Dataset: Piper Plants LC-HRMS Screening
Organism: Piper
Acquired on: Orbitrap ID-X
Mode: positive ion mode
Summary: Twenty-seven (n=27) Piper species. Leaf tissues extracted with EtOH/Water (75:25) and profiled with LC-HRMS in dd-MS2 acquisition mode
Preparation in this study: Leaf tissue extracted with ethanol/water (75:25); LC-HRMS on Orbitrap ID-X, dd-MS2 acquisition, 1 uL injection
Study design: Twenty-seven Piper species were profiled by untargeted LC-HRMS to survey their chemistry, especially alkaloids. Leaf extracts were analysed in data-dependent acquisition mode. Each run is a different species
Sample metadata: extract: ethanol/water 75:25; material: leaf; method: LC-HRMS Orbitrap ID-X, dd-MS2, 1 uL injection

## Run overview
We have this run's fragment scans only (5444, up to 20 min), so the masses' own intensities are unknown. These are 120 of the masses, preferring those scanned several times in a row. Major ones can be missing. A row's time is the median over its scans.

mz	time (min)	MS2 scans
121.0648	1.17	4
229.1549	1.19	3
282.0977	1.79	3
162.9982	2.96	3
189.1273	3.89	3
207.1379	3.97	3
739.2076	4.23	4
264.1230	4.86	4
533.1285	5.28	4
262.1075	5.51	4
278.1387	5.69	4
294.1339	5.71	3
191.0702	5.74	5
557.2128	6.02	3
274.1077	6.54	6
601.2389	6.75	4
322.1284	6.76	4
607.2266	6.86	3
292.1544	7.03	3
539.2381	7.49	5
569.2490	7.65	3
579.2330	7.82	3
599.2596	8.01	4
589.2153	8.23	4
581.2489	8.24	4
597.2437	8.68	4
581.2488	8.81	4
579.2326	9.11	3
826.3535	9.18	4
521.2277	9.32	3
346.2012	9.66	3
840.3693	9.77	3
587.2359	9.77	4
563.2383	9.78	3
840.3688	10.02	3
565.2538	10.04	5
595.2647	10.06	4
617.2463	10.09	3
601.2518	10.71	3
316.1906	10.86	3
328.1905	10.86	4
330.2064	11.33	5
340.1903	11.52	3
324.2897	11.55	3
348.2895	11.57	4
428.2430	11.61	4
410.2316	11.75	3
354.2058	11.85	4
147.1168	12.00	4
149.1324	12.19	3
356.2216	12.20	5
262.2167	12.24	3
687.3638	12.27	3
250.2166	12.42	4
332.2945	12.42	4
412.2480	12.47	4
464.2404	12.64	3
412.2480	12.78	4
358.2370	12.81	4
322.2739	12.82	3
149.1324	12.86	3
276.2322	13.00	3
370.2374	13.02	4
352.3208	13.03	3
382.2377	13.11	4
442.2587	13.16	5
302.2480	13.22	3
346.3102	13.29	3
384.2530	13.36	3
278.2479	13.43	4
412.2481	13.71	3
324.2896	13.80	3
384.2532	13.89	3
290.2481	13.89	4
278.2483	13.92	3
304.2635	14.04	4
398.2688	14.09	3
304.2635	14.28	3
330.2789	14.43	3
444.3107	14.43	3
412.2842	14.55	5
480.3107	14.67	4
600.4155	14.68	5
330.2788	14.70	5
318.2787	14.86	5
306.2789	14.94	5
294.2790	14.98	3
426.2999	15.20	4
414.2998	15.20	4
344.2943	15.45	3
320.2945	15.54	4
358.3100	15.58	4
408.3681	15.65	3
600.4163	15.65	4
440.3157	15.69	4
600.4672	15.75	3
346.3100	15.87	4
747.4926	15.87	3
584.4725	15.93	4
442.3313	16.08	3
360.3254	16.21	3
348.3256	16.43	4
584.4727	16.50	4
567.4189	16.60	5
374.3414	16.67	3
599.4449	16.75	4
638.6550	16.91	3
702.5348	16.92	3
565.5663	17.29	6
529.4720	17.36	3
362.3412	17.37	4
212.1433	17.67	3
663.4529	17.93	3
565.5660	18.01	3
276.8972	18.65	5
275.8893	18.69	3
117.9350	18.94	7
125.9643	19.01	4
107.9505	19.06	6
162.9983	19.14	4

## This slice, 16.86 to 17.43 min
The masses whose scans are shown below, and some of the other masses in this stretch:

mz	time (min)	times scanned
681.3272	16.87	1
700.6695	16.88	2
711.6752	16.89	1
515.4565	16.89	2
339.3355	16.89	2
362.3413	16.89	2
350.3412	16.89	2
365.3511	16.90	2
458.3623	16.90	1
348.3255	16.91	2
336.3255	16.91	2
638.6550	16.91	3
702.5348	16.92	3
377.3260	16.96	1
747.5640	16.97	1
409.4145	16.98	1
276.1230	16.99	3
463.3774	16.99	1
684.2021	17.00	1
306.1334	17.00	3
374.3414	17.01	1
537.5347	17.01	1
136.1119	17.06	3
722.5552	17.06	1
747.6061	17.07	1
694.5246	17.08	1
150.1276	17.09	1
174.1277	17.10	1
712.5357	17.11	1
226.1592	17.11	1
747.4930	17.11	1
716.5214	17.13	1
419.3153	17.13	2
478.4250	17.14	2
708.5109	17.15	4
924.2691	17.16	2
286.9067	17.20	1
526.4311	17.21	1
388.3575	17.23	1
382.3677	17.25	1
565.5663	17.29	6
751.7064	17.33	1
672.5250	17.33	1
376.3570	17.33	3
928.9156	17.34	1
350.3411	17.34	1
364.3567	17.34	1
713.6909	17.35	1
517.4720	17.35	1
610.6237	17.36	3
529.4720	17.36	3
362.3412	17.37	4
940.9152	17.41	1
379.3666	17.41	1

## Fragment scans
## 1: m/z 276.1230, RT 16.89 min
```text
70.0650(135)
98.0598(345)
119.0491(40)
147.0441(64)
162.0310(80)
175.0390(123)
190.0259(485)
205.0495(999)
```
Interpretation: Composition C15H18NO4+; not identified further.
Peaks:
  205.0495 = C11H9O4+ loss of C4H9N
  190.0259 = C10H6O4+•
  175.0390 = C10H7O3+
  147.0441 = C9H7O2+
  98.0598 = C5H8NO+
  70.0650 = C4H8N+

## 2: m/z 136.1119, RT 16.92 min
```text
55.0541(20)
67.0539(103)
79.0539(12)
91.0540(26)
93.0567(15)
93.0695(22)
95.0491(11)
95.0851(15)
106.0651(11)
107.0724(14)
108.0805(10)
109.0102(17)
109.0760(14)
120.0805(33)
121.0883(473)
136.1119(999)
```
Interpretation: Composition C9H14N+; not identified further.
Peaks:
  136.1119 = C9H14N+ (precursor)
  121.0883 = C8H11N+•
  120.0805 = C8H10N+ loss of CH4
  93.0695 = C7H9+ loss of C2H5N
  91.0540 = C7H7+ loss of C2H7N
  67.0539 = C5H7+ loss of C4H7N
  55.0541 = C4H7+ loss of C5H7N

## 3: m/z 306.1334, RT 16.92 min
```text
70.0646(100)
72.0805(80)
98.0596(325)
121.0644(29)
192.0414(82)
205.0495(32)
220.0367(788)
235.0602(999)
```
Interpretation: Composition C16H20NO5+; not identified further.
Peaks:
  235.0602 = C12H11O5+ loss of C4H9N
  220.0367 = C11H8O5+•
  98.0596 = C5H8NO+
  72.0805 = C4H10N+
  70.0646 = C4H8N+

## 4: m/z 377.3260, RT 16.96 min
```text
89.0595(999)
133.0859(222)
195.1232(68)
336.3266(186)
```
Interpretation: Composition C21H45O5+; not identified further.
Chance of each structure for C21H44O5 [M+H]+:
  2-[2-[2-(2-tridecoxyethoxy)ethoxy]ethoxy]ethanol, CCCCCCCCCCCCCOCCOCCOCCOCCO (28%)
  2-[2-[2-[2-(11-methyldodecoxy)ethoxy]ethoxy]ethoxy]ethanol, CC(C)CCCCCCCCCCOCCOCCOCCOCCO (7%)
  1-[2-[2-[2-(2-hexoxyethoxy)ethoxy]ethoxy]ethoxy]heptane, CCCCCCCOCCOCCOCCOCCOCCCCCC (3%)
  other (62%)
Peaks:
  195.1232 = C8H19O5+

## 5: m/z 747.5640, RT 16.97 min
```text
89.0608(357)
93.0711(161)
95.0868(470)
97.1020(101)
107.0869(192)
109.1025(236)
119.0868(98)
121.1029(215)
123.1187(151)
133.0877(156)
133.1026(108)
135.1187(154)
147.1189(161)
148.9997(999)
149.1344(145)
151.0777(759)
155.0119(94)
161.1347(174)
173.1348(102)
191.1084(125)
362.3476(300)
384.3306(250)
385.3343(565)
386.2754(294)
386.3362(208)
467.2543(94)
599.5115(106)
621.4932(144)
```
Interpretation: Tentative composition C40H80N2O8P+.

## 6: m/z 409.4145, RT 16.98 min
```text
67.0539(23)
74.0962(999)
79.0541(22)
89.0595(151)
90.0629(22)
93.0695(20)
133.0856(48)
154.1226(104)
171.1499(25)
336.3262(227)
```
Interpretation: Small ions: 154.1226 C9H16NO+, 89.0595 C4H9O2+, 74.0962 C4H12N+. Commonly read as 89.0595 (polyethylene glycol unit), though other structures fit. Candidate ion formulas, none certain: C26H53N2O+, score 0.30. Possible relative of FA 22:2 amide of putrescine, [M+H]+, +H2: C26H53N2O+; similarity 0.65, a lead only.

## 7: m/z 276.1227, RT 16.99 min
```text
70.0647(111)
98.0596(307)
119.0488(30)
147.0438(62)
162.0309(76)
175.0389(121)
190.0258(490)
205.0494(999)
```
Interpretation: Likely formula C15H17NO4 ([M+H]+, ion C15H18NO4+).
Chance of each structure for C15H17NO4 [M+H]+:
  COc1cc2c(cc1C=CC(=O)N1CCCC1)OCO2 (49%)
  COc1cc(C=CC(=O)N2CCCC2)cc2c1OCO2 (5%)
  other (46%)
Peaks:
  205.0494 = C11H9O4+ loss of C4H9N
  190.0258 = C10H6O4+•
  175.0389 = C10H7O3+
  147.0438 = C9H7O2+
  98.0596 = C5H8NO+
  70.0647 = C4H8N+

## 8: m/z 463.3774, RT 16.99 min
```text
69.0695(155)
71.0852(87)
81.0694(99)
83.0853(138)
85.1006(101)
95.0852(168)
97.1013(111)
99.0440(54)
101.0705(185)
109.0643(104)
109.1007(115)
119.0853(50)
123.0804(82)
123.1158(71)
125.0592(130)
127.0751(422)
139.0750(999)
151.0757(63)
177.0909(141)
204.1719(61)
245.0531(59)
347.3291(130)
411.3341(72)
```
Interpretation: Likely formula C29H50O4 ([M+H]+, ion C29H51O4+).
Chance of each structure for C29H50O4 [M+H]+:
  Alpha-Tocospiro A, CC(=O)C1(O)C(C)=C(C)C(=O)C12CCC(C)(CCCC(C)CCCC(C)CCCC(C)C)O2 (15%)
  CC(=O)C12OC(C)(CCCC(C)CCCC(C)CCCC(C)C)CCC1(O)C(=O)C(C)=C2C (9%)
  CC1=C(CCC(C)(O)CCCC(C)CCCC(C)CCCC(C)C)C(=O)C2(C)OC2(C)C1=O (5%)
  CC1=C(C)C(=O)C2(C)OC(C)(CCCC(C)CCCC(C)CCCC(C)C)CCC2(O)C1=O (4%)
  CC1=C(C)C(=O)C2(CCC(C)(O)CCCC(C)CCCC(C)CCCC(C)C)OC2(C)C1=O (4%)
  other (63%)
Peaks:
  347.3291 = C24H43O+
  177.0909 = C11H13O2+
  151.0757 = C9H11O2+
  139.0750 = C8H11O2+
  127.0751 = C7H11O2+
  125.0592 = C7H9O2+
  123.1158 = C9H15+
  123.0804 = C8H11O+
  119.0853 = C9H11+
  109.1007 = C8H13+
  109.0643 = C7H9O+
  99.0440 = C5H7O2+
  97.1013 = C7H13+
  95.0852 = C7H11+
  85.1006 = C6H13+
  83.0853 = C6H11+
  81.0694 = C6H9+
  71.0852 = C5H11+
  69.0695 = C5H9+

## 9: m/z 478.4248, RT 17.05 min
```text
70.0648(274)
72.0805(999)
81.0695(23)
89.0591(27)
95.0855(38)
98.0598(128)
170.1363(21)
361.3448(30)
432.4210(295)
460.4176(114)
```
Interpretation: Likely formula C30H55NO3 ([M+H]+, ion C30H56NO3+).
Peaks:
  98.0598 = C5H8NO+
  72.0805 = C4H10N+
  70.0648 = C4H8N+

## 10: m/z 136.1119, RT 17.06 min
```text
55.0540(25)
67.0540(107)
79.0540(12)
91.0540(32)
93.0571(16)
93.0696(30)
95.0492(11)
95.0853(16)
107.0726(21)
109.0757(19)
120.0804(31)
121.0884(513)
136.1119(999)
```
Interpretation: Composition C9H14N+; not identified further.
Peaks:
  136.1119 = C9H14N+ (precursor)
  121.0884 = C8H11N+•
  120.0804 = C8H10N+ loss of CH4
  93.0696 = C7H9+ loss of C2H5N
  91.0540 = C7H7+ loss of C2H7N
  67.0540 = C5H7+ loss of C4H7N
  55.0540 = C4H7+ loss of C5H7N

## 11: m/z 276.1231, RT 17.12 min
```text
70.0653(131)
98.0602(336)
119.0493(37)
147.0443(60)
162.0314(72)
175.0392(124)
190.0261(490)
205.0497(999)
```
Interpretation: Likely formula C15H17NO4 ([M+H]+, ion C15H18NO4+).
Chance of each structure for C15H17NO4 [M+H]+:
  COc1cc2c(cc1C=CC(=O)N1CCCC1)OCO2 (49%)
  COc1cc(C=CC(=O)N2CCCC2)cc2c1OCO2 (5%)
  other (46%)
Peaks:
  205.0497 = C11H9O4+ loss of C4H9N
  190.0261 = C10H6O4+•
  175.0392 = C10H7O3+
  147.0443 = C9H7O2+
  98.0602 = C5H8NO+
  70.0653 = C4H8N+

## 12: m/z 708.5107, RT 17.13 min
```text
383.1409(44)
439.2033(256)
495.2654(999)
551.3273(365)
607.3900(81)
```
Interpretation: Candidate ion formulas, none certain: C44H71NO4P+, score 0.09.

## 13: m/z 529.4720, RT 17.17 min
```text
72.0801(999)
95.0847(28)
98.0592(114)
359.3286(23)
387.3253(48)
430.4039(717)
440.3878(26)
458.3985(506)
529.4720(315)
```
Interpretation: Tentative composition C34H61N2O2+.
Chance of each structure for C34H60N2O2 [M+H]+:
  O=C(C=CCCCCCCCCCCCCCCCCCCCCC=CC(=O)N1CCCC1)N1CCCC1 (in silico) (10%)
  other (90%)
Peaks:
  529.4720 = C34H61N2O2+ (precursor)
  458.3985 = C30H52NO2+ loss of C4H9N
  430.4039 = C29H52NO+ loss of C5H9NO
  387.3253 = C26H43O2+
  98.0592 = C5H8NO+
  72.0801 = C4H10N+

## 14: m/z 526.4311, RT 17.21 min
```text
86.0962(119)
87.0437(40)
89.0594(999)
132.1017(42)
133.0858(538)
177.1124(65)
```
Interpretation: Likely formula C27H56O8 ([M+NH4]+, ion C27H60NO8+).
Chance of each structure for C27H56O8 [M+NH4]+:
  CCCCCCCCCCCCCOCCOCCOCCOCCOCCOCCOCCO (19%)
  CCCCCCCCCCCC(C)OCCOCCOCCOCCOCCOCCOCCO (in silico) (10%)
  other (71%)

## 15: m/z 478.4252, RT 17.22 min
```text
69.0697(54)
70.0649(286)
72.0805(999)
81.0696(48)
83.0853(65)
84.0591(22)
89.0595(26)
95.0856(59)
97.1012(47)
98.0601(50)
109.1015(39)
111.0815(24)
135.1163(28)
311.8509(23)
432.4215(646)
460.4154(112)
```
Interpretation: Likely formula C30H55NO3 ([M+H]+, ion C30H56NO3+).
Peaks:
  460.4154 = C30H54NO2+ loss of H2O
  98.0601 = C5H8NO+
  97.1012 = C7H13+
  95.0856 = C7H11+
  83.0853 = C6H11+
  81.0696 = C6H9+
  72.0805 = C4H10N+
  70.0649 = C4H8N+
  69.0697 = C5H9+

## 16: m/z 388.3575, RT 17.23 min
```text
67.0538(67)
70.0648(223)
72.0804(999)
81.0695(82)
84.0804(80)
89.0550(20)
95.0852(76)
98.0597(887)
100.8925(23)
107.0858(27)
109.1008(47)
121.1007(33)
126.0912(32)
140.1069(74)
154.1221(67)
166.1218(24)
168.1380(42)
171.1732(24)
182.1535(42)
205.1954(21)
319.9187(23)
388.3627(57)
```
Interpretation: Tentatively the lipid FA 22:3 amide of pyrrolidine (C26H45NO, [M+H]+).
Peaks:
  182.1535 = C11H20NO+
  168.1380 = C10H18NO+
  154.1221 = C9H16NO+
  140.1069 = C8H14NO+
  109.1008 = C8H13+
  98.0597 = C5H8NO+
  95.0852 = C7H11+
  84.0804 = C5H10N+
  81.0695 = C6H9+
  72.0804 = C4H10N+
  70.0648 = C4H8N+
  67.0538 = C5H7+

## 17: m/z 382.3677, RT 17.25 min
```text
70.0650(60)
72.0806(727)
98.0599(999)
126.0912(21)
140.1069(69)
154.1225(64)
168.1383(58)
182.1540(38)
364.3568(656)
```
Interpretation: Likely formula C24H47NO2 ([M+H]+, ion C24H48NO2+).
Peaks:
  364.3568 = C24H46NO+ loss of H2O
  168.1383 = C10H18NO+
  154.1225 = C9H16NO+
  140.1069 = C8H14NO+
  98.0599 = C5H8NO+
  72.0806 = C4H10N+
  70.0650 = C4H8N+

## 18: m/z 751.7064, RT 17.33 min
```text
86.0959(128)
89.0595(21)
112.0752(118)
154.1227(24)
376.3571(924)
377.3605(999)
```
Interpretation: Tentative composition C50H91N2O2+. Another ion of the same compound would help confirm this.
Peaks:
  376.3571 = C25H46NO+
  112.0752 = C6H10NO+
  86.0959 = C5H12N+

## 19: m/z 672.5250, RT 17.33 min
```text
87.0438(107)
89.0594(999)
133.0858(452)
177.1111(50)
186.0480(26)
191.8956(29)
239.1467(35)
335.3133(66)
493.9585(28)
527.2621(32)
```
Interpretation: Likely formula C34H70O11 ([M+NH4]+, ion C34H74NO11+).
Chance of each structure for C34H70O11 [M+NH4]+:
  CCCCCCCCCCCCCCOCCOCCOCCOCCOCCOCCOCCOCCOCCOCCO (28%)
  CCCCCCCCCCCCC(C)OCCOCCOCCOCCOCCOCCOCCOCCOCCOCCO (in silico) (5%)
  other (67%)
Peaks:
  177.1111 = C8H17O4+
  133.0858 = C6H13O3+
  89.0594 = C4H9O2+
  87.0438 = C4H7O2+

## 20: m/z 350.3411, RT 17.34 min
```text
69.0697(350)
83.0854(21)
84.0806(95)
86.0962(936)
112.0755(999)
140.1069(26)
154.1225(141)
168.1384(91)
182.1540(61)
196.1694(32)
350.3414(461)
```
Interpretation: Composition C23H44NO+; not identified further.
Peaks:
  350.3414 = C23H44NO+ (precursor)
  182.1540 = C11H20NO+
  168.1384 = C10H18NO+
  154.1225 = C9H16NO+
  112.0755 = C6H10NO+
  86.0962 = C5H12N+
  84.0806 = C5H10N+
  69.0697 = C5H9+

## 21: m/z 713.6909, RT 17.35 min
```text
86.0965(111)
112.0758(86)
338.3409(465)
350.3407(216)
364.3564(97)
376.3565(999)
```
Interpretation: Candidate ion formulas, none certain: C47H89N2O2+, score 0.84. Under C47H89N2O2+: assigned product ions: 376.3565 C25H46NO+, 364.3564 C24H46NO+, 350.3407 C23H44NO+, 338.3409 C22H44NO+, 112.0758 C6H10NO+, 86.0965 C5H12N+.

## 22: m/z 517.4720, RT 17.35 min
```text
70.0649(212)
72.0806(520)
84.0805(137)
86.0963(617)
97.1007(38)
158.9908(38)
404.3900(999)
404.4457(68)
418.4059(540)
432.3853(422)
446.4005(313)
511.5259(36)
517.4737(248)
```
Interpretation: Small ions: 86.0963 C5H12N+, 84.0805 C5H10N+, 72.0806 C4H10N+, 70.0649 C4H8N+. Commonly read as 86.0963 (leucine or isoleucine immonium), 70.0649 (proline immonium), though other structures fit.

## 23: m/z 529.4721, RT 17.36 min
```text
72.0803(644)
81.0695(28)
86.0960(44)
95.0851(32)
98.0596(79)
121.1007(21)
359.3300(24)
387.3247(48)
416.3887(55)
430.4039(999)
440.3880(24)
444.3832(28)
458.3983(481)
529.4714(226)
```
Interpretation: Tentative composition C34H61N2O2+.
Chance of each structure for C34H60N2O2 [M+H]+:
  O=C(C=CCCCCCCCCCCCCCCCCCCCCC=CC(=O)N1CCCC1)N1CCCC1 (in silico) (10%)
  other (90%)
Peaks:
  529.4714 = C34H61N2O2+ (precursor)
  458.3983 = C30H52NO2+ loss of C4H9N
  430.4039 = C29H52NO+ loss of C5H9NO
  416.3887 = C28H50NO+
  387.3247 = C26H43O2+
  98.0596 = C5H8NO+
  86.0960 = C5H12N+
  72.0803 = C4H10N+

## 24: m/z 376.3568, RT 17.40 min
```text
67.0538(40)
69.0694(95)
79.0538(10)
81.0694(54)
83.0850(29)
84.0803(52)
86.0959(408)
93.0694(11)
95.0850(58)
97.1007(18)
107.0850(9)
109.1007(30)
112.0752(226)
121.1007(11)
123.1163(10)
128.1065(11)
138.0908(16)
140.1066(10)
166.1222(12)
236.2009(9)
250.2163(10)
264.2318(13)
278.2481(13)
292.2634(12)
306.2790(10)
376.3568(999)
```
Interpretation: Tentatively the lipid FA 20:2 amide of piperidine (C25H45NO, [M+H]+).
Peaks:
  376.3568 = C25H46NO+ (precursor)
  112.0752 = C6H10NO+
  109.1007 = C8H13+
  97.1007 = C7H13+
  95.0850 = C7H11+
  86.0959 = C5H12N+
  84.0803 = C5H10N+
  83.0850 = C6H11+
  81.0694 = C6H9+
  69.0694 = C5H9+
  67.0538 = C5H7+

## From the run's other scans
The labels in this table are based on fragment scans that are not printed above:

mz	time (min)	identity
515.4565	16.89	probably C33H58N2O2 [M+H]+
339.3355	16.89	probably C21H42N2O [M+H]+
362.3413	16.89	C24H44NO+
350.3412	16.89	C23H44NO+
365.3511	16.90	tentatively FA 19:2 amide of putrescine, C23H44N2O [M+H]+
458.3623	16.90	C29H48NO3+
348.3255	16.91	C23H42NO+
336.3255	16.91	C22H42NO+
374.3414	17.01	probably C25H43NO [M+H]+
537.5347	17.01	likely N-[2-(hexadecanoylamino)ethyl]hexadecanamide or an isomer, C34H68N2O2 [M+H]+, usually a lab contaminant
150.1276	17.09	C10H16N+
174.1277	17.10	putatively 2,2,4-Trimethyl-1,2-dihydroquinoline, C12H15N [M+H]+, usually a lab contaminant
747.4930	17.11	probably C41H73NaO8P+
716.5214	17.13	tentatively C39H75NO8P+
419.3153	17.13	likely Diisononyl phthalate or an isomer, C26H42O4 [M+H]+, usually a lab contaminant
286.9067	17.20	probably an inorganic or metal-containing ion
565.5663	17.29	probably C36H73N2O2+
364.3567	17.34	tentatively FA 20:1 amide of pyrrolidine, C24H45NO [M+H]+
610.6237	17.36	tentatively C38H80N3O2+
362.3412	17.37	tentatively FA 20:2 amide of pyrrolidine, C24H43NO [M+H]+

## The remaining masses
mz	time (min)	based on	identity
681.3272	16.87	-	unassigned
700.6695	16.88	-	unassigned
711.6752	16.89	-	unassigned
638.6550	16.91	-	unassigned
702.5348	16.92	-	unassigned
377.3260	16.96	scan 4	C21H45O5+
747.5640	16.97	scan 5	tentatively C40H80N2O8P+
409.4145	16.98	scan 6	unassigned
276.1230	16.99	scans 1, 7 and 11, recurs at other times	probably C15H17NO4 [M+H]+ (perhaps background, or a peak's tail)
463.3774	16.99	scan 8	probably C29H50O4 [M+H]+
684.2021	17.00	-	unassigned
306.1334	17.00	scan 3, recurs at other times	C16H20NO5+ (perhaps background, or a peak's tail)
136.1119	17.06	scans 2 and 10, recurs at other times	C9H14N+ (perhaps background, or a peak's tail)
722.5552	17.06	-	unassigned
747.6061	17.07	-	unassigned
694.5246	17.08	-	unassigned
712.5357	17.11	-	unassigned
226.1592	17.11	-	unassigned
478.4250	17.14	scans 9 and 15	probably C30H55NO3 [M+H]+
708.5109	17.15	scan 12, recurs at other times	unassigned (perhaps background, or a peak's tail)
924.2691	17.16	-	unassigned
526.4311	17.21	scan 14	probably C27H56O8 [M+NH4]+
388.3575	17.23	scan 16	tentatively FA 22:3 amide of pyrrolidine, C26H45NO [M+H]+
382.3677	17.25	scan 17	probably C24H47NO2 [M+H]+
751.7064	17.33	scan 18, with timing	probably [2M+H]+ of the molecule that gives 376.3570 (tentatively FA 20:2 amide of piperidine)
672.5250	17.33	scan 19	probably C34H70O11 [M+NH4]+
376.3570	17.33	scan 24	tentatively FA 20:2 amide of piperidine, C25H45NO [M+H]+
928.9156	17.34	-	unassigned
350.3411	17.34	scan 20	C23H44NO+
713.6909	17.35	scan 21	unassigned
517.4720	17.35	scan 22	unassigned
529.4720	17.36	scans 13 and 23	tentatively C34H61N2O2+
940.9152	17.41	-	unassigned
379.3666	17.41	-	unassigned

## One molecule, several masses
- At 17.33 min, 2 masses probably come from one molecule, tentatively FA 20:2 amide of piperidine (C25H45NO): 376.3570 [M+H]+ and 751.7064 [2M+H]+.